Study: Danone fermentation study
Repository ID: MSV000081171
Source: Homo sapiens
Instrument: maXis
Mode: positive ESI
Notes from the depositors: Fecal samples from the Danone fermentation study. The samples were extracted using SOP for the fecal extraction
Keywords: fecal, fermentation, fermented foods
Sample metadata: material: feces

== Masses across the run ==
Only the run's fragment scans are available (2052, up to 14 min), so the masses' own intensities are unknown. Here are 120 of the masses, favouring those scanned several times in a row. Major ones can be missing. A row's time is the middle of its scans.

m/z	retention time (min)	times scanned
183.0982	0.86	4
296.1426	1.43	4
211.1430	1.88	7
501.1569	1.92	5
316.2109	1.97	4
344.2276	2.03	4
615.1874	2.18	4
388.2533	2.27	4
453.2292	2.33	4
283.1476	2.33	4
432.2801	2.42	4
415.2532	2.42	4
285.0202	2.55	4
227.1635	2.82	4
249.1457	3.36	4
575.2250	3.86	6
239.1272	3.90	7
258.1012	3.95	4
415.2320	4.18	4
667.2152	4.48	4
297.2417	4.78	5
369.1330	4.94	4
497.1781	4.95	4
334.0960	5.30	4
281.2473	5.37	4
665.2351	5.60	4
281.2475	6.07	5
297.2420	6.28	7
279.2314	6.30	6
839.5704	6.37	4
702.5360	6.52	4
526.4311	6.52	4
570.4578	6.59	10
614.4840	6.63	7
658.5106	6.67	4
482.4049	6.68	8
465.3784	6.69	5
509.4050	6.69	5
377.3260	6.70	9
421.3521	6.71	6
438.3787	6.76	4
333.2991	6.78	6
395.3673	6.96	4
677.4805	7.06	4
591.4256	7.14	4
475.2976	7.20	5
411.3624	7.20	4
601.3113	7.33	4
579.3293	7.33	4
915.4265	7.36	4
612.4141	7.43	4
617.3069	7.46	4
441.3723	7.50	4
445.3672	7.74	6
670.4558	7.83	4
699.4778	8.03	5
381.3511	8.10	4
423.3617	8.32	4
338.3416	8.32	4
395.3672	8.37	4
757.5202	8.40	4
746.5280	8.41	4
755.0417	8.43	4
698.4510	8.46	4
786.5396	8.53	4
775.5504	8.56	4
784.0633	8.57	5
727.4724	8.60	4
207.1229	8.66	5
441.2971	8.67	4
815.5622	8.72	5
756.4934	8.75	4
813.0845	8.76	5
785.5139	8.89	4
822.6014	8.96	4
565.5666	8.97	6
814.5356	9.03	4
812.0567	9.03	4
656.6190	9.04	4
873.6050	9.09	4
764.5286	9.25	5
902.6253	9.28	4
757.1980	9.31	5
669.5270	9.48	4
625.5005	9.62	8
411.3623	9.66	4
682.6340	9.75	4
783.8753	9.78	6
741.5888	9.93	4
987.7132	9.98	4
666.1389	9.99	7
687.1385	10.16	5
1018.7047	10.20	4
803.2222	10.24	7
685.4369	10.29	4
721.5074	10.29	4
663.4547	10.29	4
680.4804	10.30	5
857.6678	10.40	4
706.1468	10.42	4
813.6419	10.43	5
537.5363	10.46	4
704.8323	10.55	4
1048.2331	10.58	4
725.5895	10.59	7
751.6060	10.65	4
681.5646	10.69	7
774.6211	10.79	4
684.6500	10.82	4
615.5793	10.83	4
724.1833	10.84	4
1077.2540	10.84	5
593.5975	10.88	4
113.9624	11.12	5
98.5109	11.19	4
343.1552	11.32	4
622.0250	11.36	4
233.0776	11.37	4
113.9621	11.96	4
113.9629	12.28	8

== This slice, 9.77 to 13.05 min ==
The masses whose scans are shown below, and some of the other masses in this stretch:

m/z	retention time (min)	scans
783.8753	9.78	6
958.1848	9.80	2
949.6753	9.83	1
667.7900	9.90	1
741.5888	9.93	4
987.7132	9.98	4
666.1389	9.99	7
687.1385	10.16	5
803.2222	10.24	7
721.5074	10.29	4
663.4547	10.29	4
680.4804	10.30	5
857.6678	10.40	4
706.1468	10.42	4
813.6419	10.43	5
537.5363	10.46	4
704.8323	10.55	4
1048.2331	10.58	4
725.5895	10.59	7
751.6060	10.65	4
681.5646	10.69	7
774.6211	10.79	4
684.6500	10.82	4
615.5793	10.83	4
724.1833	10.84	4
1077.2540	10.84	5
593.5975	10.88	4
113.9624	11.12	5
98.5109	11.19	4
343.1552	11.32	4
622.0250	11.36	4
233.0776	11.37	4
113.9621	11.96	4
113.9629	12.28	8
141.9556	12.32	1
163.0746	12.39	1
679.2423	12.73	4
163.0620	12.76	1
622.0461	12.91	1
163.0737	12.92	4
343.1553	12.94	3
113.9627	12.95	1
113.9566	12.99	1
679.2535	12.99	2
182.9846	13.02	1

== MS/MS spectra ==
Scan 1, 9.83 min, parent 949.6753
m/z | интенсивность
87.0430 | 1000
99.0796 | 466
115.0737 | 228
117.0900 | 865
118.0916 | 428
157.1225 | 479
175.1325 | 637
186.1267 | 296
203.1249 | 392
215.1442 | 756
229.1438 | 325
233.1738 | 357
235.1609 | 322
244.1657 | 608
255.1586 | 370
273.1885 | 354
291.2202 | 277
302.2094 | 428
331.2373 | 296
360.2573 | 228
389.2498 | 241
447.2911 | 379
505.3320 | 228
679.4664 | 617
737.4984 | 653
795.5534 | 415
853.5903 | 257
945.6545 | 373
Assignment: By mass alone: 157.1225 C9H17O2+, 87.0430 C4H7O2+.

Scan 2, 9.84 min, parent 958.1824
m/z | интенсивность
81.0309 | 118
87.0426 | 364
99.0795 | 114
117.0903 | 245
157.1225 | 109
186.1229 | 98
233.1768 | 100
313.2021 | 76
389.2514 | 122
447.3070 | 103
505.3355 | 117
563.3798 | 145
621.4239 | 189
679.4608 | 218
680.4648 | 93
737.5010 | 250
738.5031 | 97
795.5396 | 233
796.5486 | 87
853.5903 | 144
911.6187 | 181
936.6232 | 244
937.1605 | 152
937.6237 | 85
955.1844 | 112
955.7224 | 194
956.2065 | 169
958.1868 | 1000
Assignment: By mass alone: 157.1225 C9H17O2+.

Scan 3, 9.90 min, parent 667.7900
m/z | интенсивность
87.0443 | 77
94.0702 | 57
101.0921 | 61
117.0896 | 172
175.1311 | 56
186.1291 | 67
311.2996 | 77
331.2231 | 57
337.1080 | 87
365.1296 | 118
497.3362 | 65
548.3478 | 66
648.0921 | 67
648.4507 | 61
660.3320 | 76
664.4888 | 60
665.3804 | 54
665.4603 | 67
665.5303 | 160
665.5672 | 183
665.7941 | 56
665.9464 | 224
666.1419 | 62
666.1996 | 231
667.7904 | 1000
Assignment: Reads as inorganic or metal-containing ion. This scan alone may not settle the call.

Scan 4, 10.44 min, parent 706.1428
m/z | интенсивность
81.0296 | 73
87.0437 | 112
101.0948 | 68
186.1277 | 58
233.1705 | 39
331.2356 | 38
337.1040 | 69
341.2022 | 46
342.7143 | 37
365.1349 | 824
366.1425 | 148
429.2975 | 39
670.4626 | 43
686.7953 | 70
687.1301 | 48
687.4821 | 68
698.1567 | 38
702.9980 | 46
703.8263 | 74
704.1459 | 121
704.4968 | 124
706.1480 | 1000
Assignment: Formula only (level 4): C27H30F2N3O15P, [M+H]+.
Assigned peaks:
706.1480 C27H31F2N3O15P+ (precursor)
87.0437 C4H7O2+

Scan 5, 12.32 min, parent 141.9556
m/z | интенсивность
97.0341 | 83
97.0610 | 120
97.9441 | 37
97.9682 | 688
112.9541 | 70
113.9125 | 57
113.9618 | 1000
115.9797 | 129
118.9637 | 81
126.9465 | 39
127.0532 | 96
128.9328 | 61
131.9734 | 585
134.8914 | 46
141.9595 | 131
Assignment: Reads as inorganic or metal-containing ion.

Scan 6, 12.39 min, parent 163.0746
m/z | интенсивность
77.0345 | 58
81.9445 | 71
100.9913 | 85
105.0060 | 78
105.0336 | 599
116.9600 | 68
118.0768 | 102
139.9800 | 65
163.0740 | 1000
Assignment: Tentative composition C10H11O2+.
Possible structures for C10H10O2 [M+H]+ (probability):
43% Benzoylacetone, CC(=O)CC(=O)c1ccccc1
4% [6-(2-methoxyethenyl)cyclohexa-2,4-dien-1-ylidene]methanone, COC=CC1C=CC=CC1=C=O
53% none of these
Assigned peaks:
163.0740 C10H11O2+ (precursor)
118.0768 C9H10+•
105.0336 C7H5O+ (C3H6O lost)

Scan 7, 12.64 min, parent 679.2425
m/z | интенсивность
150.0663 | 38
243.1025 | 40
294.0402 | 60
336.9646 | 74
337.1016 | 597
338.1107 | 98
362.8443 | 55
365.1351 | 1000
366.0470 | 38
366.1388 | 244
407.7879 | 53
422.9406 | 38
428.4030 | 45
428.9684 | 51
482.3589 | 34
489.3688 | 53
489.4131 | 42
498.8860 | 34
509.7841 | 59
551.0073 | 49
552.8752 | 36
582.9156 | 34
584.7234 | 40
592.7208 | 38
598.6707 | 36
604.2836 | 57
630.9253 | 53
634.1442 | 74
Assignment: Tentative composition C35H35N8O5S+. This scan alone may not settle the call.
Possible structures for C35H34N8O5S [M+H]+ (probability):
19% [C-]#[N+]C(=Cc1cc2c(s1)-c1ccc(N(C)CCOC(=O)NCc3ccc(COc4nc(N)nc5nc[nH]c45)cc3)cc1C2(C)C)C(=O)OC
7% COC(=O)C(C#N)=Cc1cc2c(s1)-c1ccc(N(C)CCOC(=O)NCc3ccc(COc4nc(N)nc5nc[nH]c45)cc3)cc1C2(C)C
74% none of these

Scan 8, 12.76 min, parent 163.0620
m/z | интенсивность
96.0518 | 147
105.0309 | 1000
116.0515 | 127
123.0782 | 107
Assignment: Tentative composition C7H7N4O+. This scan alone may not settle the call.

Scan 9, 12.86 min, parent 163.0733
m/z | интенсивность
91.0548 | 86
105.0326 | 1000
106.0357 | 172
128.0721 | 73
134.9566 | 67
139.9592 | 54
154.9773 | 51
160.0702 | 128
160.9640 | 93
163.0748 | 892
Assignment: By mass alone: 91.0548 C7H7+.

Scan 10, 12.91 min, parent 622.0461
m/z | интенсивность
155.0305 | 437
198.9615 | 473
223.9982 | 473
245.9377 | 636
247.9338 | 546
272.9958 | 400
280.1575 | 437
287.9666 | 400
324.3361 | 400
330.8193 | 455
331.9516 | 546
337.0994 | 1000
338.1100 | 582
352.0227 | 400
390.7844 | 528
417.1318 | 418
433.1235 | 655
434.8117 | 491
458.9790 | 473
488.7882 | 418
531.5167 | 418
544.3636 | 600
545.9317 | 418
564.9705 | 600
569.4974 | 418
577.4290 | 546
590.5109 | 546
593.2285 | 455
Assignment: Reads as inorganic or metal-containing ion.

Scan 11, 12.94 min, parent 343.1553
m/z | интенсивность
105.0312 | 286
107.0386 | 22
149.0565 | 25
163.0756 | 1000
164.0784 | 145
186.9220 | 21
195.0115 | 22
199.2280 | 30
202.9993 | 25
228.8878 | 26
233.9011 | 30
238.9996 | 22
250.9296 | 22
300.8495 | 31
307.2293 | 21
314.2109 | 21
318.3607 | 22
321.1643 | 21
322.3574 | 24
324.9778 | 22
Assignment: Tentatively Di(propylene glycol) dibenzoate, CC(COCC(C)OC(=O)c1ccccc1)OC(=O)c1ccccc1 or a related isomer (C20H22O5, [M+H]+). This scan alone may not settle the call.
Possible structures for C20H22O5 [M+H]+ (probability):
43% Di(propylene glycol) dibenzoate, CC(COCC(C)OC(=O)c1ccccc1)OC(=O)c1ccccc1
5% 2-(2-benzoyloxypropoxy)propyl benzoate, CC(COC(=O)c1ccccc1)OCC(C)OC(=O)c1ccccc1
5% 3-(3-benzoyloxypropoxy)propyl benzoate, O=C(OCCCOCCCOC(=O)c1ccccc1)c1ccccc1
5% 2-(1-benzoyloxypropan-2-yloxy)propyl benzoate, CC(COC(=O)c1ccccc1)OC(C)COC(=O)c1ccccc1
42% none of these
Assigned peaks:
163.0756 C10H11O2+

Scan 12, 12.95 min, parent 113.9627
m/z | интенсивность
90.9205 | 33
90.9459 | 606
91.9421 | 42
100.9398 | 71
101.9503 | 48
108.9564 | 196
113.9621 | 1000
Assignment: Reads as inorganic or metal-containing ion.

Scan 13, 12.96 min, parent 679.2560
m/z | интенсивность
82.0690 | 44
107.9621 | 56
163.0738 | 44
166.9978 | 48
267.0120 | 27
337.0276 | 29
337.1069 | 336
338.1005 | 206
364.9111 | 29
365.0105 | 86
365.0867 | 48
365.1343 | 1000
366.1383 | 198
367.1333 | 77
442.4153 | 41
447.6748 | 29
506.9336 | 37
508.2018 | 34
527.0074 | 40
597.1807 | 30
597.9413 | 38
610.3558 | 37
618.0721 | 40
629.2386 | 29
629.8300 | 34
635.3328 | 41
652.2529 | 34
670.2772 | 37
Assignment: Candidate ion formulas, none certain: C31H44NaO15+ 0.09; C28H43N2O17+ 0.08.

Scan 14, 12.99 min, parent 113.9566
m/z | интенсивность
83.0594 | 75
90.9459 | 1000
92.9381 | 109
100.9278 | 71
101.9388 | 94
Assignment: Reads as inorganic or metal-containing ion.

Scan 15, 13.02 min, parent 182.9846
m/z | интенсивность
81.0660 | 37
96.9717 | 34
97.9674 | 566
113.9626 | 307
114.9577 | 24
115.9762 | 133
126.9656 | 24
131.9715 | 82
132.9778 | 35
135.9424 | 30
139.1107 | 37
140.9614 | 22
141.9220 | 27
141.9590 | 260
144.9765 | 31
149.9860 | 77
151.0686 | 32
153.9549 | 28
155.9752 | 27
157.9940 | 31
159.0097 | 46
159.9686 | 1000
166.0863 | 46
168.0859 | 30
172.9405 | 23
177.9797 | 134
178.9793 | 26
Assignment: Reads as inorganic or metal-containing ion.

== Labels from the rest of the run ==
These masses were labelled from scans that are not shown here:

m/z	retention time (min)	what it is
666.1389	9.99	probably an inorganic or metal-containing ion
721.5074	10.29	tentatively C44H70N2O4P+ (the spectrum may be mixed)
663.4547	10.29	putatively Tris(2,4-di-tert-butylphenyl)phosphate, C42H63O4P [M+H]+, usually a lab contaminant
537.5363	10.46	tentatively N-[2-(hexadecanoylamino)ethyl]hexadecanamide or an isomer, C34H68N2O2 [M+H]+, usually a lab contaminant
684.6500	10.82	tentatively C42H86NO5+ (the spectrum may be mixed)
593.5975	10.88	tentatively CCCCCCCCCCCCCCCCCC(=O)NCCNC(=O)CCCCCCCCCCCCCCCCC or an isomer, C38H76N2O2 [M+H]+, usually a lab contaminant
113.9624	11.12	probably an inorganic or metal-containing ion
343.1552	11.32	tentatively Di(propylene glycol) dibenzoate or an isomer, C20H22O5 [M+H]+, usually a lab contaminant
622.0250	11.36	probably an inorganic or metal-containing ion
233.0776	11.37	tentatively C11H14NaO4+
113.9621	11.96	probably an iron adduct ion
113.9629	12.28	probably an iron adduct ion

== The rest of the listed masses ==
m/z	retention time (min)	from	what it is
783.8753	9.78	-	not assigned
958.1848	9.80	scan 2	not assigned
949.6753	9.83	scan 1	not assigned
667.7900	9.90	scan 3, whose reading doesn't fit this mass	not assigned
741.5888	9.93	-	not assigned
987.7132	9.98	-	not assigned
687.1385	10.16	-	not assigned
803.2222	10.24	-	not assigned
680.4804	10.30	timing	probably [M+NH4]+ of the molecule that gives 663.4547 (putatively Tris(2,4-di-tert-butylphenyl)phosphate), usually a lab contaminant
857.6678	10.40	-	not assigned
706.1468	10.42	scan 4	probably C27H30F2N3O15P [M+H]+
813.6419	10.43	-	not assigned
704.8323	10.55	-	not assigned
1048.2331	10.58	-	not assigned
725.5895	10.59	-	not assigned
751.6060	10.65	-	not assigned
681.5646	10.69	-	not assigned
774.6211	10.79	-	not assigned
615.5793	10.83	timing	probably [M+Na]+ of the molecule that gives 593.5975 (C38H76N2O2), usually a lab contaminant
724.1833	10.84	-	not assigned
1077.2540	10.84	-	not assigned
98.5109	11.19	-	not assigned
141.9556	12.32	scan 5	probably an inorganic or metal-containing ion
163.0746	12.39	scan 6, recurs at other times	tentatively C10H11O2+ (perhaps background, or a peak's tail)
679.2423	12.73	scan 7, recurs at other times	tentatively C35H35N8O5S+ (perhaps background, or a peak's tail)
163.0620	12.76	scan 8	tentatively C7H7N4O+
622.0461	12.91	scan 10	probably an inorganic or metal-containing ion
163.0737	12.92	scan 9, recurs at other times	not assigned (perhaps background, or a peak's tail)
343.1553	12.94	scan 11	tentatively Di(propylene glycol) dibenzoate or an isomer, C20H22O5 [M+H]+, usually a lab contaminant
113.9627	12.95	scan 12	probably an inorganic or metal-containing ion
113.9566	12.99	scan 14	probably an inorganic or metal-containing ion
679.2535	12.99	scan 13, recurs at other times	not assigned (perhaps background, or a peak's tail)
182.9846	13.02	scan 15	probably an inorganic or metal-containing ion

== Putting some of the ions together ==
- At 10.29 min, 2 masses probably come from one molecule, putatively Tris(2,4-di-tert-butylphenyl)phosphate (C42H63O4P), usually a lab contaminant: 663.4547 [M+H]+ and 680.4804 [M+NH4]+.
- At 10.88 min, 2 masses probably come from one molecule, tentatively CCCCCCCCCCCCCCCCCC(=O)NCCNC(=O)CCCCCCCCCCCCCCCCC or an isomer (C38H76N2O2), usually a lab contaminant: 593.5975 [M+H]+ and 615.5793 [M+Na]+.